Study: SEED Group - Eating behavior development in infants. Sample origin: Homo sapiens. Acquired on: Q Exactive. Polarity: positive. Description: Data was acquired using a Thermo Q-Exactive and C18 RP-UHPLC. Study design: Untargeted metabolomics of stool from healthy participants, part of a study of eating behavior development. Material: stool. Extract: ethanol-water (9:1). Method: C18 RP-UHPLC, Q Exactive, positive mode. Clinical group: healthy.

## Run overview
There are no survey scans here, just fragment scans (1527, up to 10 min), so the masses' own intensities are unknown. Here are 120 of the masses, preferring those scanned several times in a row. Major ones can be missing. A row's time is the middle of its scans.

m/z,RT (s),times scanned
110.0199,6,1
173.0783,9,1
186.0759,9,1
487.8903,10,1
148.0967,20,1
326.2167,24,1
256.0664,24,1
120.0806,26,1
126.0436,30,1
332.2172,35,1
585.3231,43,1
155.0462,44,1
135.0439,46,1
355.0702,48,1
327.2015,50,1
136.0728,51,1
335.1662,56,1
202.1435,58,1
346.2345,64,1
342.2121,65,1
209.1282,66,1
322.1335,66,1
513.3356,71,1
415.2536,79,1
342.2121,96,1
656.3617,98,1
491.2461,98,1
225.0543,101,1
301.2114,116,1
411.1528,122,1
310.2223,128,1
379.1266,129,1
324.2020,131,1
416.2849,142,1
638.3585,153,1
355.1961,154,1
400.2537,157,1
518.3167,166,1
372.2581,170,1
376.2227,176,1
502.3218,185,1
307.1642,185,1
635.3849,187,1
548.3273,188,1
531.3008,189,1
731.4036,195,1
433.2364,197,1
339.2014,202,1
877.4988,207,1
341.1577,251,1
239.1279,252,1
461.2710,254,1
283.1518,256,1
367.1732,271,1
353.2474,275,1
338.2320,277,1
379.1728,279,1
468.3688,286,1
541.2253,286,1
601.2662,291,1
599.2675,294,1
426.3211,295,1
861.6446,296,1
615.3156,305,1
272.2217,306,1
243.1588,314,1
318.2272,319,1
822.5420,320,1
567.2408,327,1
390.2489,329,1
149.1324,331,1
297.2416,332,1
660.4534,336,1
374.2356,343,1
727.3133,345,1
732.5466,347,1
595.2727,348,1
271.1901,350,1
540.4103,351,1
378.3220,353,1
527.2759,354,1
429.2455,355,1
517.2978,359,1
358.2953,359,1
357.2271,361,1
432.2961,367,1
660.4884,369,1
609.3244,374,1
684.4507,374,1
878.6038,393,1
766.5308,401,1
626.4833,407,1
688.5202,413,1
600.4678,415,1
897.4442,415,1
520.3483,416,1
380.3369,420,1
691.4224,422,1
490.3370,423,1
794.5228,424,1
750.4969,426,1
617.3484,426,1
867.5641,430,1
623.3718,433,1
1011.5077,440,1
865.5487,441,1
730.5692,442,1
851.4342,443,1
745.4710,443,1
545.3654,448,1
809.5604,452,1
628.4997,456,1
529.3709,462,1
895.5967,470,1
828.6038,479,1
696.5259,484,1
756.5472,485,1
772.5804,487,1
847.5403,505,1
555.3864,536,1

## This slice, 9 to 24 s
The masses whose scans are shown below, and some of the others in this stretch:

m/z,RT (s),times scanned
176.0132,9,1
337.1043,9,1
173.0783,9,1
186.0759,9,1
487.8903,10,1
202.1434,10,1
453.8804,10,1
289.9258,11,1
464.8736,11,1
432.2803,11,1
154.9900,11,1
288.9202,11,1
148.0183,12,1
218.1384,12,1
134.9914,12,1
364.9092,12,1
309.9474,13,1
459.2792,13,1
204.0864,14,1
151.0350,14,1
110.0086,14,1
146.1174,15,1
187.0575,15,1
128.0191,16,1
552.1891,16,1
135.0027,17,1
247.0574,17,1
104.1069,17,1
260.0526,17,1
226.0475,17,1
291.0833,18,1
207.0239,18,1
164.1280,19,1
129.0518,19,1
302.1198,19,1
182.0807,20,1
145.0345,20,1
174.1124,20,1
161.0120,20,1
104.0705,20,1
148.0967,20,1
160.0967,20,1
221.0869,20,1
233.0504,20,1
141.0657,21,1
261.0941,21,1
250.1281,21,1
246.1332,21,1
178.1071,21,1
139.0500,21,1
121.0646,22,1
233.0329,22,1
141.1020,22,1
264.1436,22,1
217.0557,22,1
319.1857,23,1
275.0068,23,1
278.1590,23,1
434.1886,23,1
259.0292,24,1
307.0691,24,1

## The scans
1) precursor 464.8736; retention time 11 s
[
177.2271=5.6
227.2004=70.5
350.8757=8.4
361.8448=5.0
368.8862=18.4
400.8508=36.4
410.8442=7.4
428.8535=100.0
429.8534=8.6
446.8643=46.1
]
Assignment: Likely inorganic or metal-containing ion.

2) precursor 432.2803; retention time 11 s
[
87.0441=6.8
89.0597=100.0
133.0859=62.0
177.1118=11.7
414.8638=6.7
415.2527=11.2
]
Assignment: [M+NH4]+ of C18H38O10, probably Nonaethylene glycol, OCCOCCOCCOCCOCCOCCOCCOCCOCCO. Class: Organooxygen compounds.
Peaks:
- 87.0441 C4H7O2+
- 89.0597 C4H9O2+ (*CCOCCO)
- 177.1118 C8H17O4+ (*CCOCCOCCOCCO)
- 415.2527 C18H39O10+ (NH3 lost)
Candidates for C18H38O10 [M+NH4]+, with the chance of each:
- Nonaethylene glycol, OCCOCCOCCOCCOCCOCCOCCOCCOCCO (0.87)
- other (0.13)

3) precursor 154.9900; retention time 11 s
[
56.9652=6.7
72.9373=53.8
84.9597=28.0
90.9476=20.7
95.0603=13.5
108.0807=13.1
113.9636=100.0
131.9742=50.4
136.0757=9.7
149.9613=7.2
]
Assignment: Likely inorganic or metal-containing ion.

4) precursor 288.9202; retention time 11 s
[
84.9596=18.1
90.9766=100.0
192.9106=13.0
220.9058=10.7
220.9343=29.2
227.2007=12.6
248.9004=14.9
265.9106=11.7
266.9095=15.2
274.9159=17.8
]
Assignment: Likely inorganic or metal-containing ion.

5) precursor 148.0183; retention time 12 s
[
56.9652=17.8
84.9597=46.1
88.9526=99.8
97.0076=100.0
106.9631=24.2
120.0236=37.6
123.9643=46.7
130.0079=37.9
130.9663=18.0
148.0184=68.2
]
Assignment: Precursor loses H2O to 130.0079, CO to 120.0236.

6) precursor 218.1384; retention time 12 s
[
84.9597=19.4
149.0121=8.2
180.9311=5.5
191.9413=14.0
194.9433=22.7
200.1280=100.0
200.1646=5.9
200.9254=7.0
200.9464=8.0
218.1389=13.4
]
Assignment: Best ion formula, uncertain: C10H20NO4+.
Peaks:
- 200.1280 C10H18NO3+ (H2O lost)
- 218.1389 C10H20NO4+ (precursor)

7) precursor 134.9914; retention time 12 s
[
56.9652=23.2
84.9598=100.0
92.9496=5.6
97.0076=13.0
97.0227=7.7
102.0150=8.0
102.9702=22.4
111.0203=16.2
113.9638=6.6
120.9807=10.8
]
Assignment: Likely inorganic or metal-containing ion. A better scan would help confirm this.

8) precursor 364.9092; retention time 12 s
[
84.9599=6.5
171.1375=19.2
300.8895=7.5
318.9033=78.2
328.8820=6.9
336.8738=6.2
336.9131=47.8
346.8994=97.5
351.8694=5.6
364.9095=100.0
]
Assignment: Likely inorganic or metal-containing ion.

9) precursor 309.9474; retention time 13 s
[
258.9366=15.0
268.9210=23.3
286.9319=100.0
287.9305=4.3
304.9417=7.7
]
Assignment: Likely inorganic or metal-containing ion.

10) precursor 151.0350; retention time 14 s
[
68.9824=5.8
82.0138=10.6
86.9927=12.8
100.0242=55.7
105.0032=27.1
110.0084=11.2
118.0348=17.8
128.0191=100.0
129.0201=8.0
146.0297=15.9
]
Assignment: Reads as magnesium adduct ion (MgC5H7N2O2+).

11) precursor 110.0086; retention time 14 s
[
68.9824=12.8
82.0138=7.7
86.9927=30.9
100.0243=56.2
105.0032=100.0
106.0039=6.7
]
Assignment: Reads as magnesium adduct ion (MgC3H4NO2+).

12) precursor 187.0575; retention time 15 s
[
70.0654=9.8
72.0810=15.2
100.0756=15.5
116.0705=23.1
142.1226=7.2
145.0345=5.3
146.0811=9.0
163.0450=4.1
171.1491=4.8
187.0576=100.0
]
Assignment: Unknown.

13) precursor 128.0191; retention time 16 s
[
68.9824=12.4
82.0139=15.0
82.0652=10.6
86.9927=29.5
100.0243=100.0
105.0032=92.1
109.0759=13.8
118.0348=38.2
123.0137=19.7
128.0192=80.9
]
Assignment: Reads as magnesium adduct ion (MgC3H6NO3+).

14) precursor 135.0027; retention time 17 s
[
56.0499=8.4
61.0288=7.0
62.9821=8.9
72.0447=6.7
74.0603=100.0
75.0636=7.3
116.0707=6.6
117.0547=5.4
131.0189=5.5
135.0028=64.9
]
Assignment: No confident match or formula.

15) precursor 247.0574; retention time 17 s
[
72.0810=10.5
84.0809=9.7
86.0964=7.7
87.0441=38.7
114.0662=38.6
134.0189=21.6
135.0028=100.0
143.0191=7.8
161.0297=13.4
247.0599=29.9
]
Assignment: Low-mass fragments fit 114.0662 C4H8N3O+, 87.0441 C4H7O2+, 86.0964 C5H12N+, 84.0809 C5H10N+, 72.0810 C4H10N+.

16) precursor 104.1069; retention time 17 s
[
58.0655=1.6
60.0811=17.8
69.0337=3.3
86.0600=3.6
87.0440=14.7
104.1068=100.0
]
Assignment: [M]+ of C5H14NO: Choline, C[N+](C)(C)CCO.

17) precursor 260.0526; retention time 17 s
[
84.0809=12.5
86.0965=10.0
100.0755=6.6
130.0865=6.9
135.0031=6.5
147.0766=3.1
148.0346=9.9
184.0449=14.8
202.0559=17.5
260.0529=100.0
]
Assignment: Likely inorganic or metal-containing ion. A better scan would help confirm this.

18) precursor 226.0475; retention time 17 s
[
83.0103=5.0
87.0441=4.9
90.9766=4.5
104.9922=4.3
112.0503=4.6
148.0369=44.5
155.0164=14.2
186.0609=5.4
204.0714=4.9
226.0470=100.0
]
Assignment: Best ion formula, uncertain: C11H9NNaO3+. This ion alone may not settle the call.

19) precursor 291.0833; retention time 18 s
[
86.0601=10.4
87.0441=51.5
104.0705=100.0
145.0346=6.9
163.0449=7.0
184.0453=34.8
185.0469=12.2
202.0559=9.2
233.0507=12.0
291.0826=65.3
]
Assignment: Candidate ion formulas, none certain: C11H19N2O3S2+, score 0.14. Low-mass fragments fit 104.0705 C4H10NO2+, 87.0441 C4H7O2+, 86.0601 C4H8NO+.

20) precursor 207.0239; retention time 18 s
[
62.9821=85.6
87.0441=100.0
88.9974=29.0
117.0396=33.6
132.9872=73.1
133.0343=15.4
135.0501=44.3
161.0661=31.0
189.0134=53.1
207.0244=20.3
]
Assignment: Precursor loses H2O to 189.0134.

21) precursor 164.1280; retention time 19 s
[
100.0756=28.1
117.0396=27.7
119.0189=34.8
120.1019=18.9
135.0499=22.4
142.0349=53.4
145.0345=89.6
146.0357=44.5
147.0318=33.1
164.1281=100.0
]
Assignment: Best ion formula, uncertain: C7H18NO3+. Much of the strong signal is not assigned to this ion.

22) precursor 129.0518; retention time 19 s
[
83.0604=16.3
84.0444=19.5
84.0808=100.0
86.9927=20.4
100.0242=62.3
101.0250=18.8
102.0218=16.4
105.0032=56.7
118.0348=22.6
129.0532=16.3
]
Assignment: Low-mass fragments fit 84.0444 C4H6NO+, 83.0604 C4H7N2+. Possible markers: 84.0444 (glutamate or glutamine fragment).

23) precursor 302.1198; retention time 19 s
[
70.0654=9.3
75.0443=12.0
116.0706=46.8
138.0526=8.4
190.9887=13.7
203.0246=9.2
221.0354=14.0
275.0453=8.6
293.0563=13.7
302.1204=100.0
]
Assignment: The ion is C11H21NNaO7+. A better scan would help confirm this.
Peaks:
- 70.0654 C4H8N+
- 75.0443 C3H7O2+
- 116.0706 C5H10NO2+
- 138.0526 C5H9NNaO2+
- 302.1204 C11H21NNaO7+ (precursor)

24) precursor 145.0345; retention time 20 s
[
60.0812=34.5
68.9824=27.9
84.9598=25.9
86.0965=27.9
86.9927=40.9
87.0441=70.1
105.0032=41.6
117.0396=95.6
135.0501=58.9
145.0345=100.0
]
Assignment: Reads as magnesium adduct ion (MgC4H9O4+).

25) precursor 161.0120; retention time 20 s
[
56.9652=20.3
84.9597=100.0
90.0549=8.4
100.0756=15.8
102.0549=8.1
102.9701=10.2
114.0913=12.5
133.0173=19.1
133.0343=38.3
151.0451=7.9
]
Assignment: Likely metal adduct ion.

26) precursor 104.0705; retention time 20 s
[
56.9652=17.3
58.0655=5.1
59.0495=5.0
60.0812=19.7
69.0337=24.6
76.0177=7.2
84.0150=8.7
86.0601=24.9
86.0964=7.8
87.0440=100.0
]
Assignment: Likely formula C4H9NO2 ([M+H]+, ion C4H10NO2+).
Peaks:
- 58.0655 C3H8N+ (CH2O2 lost)
- 59.0495 C3H7O+ (CH3NO lost)
- 60.0812 C3H10N+ (CO2 lost)
- 69.0337 C4H5O+ (H2O + NH3 lost)
- 86.0601 C4H8NO+ (H2O lost)
- 87.0440 C4H7O2+ (NH3 lost)

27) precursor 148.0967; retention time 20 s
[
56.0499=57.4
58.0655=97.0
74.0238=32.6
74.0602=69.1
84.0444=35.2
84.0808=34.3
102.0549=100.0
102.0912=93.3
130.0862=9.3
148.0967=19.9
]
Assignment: The ion is C6H14NO3+. Class: Carboxylic acids and derivatives.
Peaks:
- 56.0499 C3H6N+ (C3H8O3 lost)
- 58.0655 C3H8N+ (C3H6O3 lost)
- 74.0238 C2H4NO2+ (C4H10O lost)
- 74.0602 C3H8NO+ (C3H6O2 lost)
- 84.0444 C4H6NO+
- 84.0808 C5H10N+ (CH2O2 + H2O lost)
- 102.0549 C4H8NO2+ (C2H6O lost)
- 102.0912 C5H12NO+ (CH2O2 lost)
- 130.0862 C6H12NO2+ (H2O lost)
- 148.0967 C6H14NO3+ (precursor)

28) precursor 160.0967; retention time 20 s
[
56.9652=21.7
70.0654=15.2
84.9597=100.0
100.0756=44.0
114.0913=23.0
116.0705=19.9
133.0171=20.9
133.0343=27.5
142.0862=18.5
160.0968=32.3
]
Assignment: The ion is C7H14NO3+. Much of the strong signal is not assigned to this ion.

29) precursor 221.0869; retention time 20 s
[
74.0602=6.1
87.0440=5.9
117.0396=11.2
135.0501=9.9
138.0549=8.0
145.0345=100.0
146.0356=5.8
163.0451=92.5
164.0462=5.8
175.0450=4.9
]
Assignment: Not annotated.

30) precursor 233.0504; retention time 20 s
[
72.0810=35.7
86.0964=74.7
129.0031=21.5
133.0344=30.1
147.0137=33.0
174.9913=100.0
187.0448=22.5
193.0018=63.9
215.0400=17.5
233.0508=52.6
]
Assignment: Precursor loses H2O to 215.0400, CH2O2 to 187.0448.

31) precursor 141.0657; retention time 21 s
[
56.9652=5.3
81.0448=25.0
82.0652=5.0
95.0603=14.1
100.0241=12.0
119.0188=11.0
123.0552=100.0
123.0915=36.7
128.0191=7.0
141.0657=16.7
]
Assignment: Likely formula C6H8N2O2 ([M+H]+, ion C6H9N2O2+). A better scan would help confirm this.
Peaks:
- 81.0448 C4H5N2+ (C2H4O2 lost)
- 82.0652 C5H8N+ (CHNO2 lost)
- 95.0603 C5H7N2+ (CH2O2 lost)
- 123.0552 C6H7N2O+ (H2O lost)
- 141.0657 C6H9N2O2+ (precursor)
Candidates for C6H8N2O2 [M+H]+, with the chance of each:
- imidazole propionate, O=C(O)CCc1c[nH]cn1 (0.44)
- 2-(1,2-dihydropyrazin-2-yl)acetic acid, O=C(O)CC1C=NC=CN1 (0.05)
- other (0.51)

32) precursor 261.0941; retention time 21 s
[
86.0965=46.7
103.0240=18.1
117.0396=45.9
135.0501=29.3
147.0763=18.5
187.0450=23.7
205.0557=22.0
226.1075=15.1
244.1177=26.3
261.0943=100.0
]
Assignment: Low-mass fragments fit 86.0965 C5H12N+. Possible markers: 86.0965 (leucine or isoleucine immonium).

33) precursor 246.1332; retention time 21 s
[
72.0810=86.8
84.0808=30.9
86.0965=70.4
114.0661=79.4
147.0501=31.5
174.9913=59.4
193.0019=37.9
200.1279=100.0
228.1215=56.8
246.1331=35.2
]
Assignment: Likely formula C11H19NO5 ([M+H]+, ion C11H20NO5+). Class: Carboxylic acids and derivatives.
Peaks:
- 72.0810 C4H10N+
- 84.0808 C5H10N+
- 86.0965 C5H12N+
- 200.1279 C10H18NO3+ (CH2O2 lost)
- 246.1331 C11H20NO5+ (precursor)

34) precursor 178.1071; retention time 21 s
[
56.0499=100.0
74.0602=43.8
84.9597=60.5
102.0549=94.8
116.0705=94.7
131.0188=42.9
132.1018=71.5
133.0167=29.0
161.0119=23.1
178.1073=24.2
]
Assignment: Likely formula C7H15NO4 ([M+H]+, ion C7H16NO4+). Class: Carboxylic acids and derivatives.
Peaks:
- 56.0499 C3H6N+
- 74.0602 C3H8NO+
- 102.0549 C4H8NO2+ (C3H8O2 lost)
- 116.0705 C5H10NO2+ (C2H6O2 lost)
- 132.1018 C6H14NO2+ (CH2O2 lost)
- 178.1073 C7H16NO4+ (precursor)
Candidates for C7H15NO4 [M+H]+, with the chance of each:
- CC(CO)NC(C(=O)O)C(C)O (0.23)
- 2-amino-4-(2-hydroxypropoxy)butanoic acid, CC(O)COCCC(N)C(=O)O (0.04)
- other (0.73)

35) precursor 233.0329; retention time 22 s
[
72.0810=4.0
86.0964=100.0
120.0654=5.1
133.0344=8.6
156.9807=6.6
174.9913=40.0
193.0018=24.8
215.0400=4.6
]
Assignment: Likely metal adduct ion.

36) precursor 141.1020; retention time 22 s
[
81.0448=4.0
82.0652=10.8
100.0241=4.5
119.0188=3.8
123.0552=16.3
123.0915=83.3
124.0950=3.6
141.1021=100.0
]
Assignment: Likely formula C7H12N2O ([M+H]+, ion C7H13N2O+).
Peaks:
- 81.0448 C4H5N2+ (C3H8O lost)
- 82.0652 C5H8N+ (C2H5NO lost)
- 123.0915 C7H11N2+ (H2O lost)
- 141.1021 C7H13N2O+ (precursor)

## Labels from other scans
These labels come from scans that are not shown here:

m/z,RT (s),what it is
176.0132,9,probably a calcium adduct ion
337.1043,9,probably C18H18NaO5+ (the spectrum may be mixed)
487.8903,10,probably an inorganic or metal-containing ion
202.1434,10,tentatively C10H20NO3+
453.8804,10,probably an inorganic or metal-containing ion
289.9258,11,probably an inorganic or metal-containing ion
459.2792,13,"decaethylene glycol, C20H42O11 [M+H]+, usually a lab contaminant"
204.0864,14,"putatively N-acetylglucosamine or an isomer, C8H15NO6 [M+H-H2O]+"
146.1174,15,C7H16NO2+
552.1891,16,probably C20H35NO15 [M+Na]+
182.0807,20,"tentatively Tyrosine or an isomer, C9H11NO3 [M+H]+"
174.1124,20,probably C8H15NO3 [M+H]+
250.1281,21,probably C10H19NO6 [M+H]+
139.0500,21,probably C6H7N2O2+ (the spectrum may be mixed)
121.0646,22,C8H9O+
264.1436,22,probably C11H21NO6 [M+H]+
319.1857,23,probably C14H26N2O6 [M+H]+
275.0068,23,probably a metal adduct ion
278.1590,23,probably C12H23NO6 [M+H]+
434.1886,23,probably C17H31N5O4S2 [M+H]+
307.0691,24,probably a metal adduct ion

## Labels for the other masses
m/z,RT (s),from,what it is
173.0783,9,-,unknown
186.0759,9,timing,probably [M+H-2H2O]+ of the molecule that gives 204.0864 (putatively N-acetylglucosamine or an isomer)
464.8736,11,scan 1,probably an inorganic or metal-containing ion
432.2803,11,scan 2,"likely Nonaethylene glycol, C18H38O10 [M+NH4]+, usually a lab contaminant"
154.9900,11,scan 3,probably an inorganic or metal-containing ion
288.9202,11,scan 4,probably an inorganic or metal-containing ion
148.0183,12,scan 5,unknown
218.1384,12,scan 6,tentatively C10H20NO4+
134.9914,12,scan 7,probably an inorganic or metal-containing ion
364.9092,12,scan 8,probably an inorganic or metal-containing ion
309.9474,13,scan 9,probably an inorganic or metal-containing ion
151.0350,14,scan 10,probably a magnesium adduct ion
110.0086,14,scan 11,probably a magnesium adduct ion
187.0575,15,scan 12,unknown
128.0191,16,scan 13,probably a magnesium adduct ion
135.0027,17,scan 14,unknown
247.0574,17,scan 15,unknown
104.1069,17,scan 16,"likely Choline, C5H14NO [M]+"
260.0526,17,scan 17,probably an inorganic or metal-containing ion
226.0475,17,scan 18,tentatively C11H9NNaO3+
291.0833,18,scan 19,unknown
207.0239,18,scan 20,unknown
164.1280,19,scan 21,tentatively C7H18NO3+ (the spectrum may be mixed)
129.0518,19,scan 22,unknown
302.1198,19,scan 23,probably C11H21NNaO7+
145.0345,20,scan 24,probably a magnesium adduct ion
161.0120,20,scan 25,probably a metal adduct ion
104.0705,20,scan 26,probably C4H9NO2 [M+H]+
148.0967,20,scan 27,C6H14NO3+
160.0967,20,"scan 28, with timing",probably [M+H-H2O]+ of the molecule that gives 178.1071 (C7H15NO4)
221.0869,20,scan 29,unknown
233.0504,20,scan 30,unknown
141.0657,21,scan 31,probably C6H8N2O2 [M+H]+
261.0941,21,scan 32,unknown
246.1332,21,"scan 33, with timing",probably [M+H-H2O]+ of the molecule that gives 264.1436 (C11H21NO6)
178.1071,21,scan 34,probably C7H15NO4 [M+H]+
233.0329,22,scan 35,probably a metal adduct ion
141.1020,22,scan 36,probably C7H12N2O [M+H]+
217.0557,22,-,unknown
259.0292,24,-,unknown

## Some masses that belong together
- At 14 s, 2 masses probably come from one molecule, putatively N-acetylglucosamine or an isomer (C8H15NO6): 204.0864 [M+H-H2O]+ and 186.0759 [M+H-2H2O]+.
- At 21 s, 2 masses probably come from one molecule, C7H15NO4: 178.1071 [M+H]+ and 160.0967 [M+H-H2O]+.
- At 22 s, 2 masses probably come from one molecule, C11H21NO6: 264.1436 [M+H]+ and 246.1332 [M+H-H2O]+.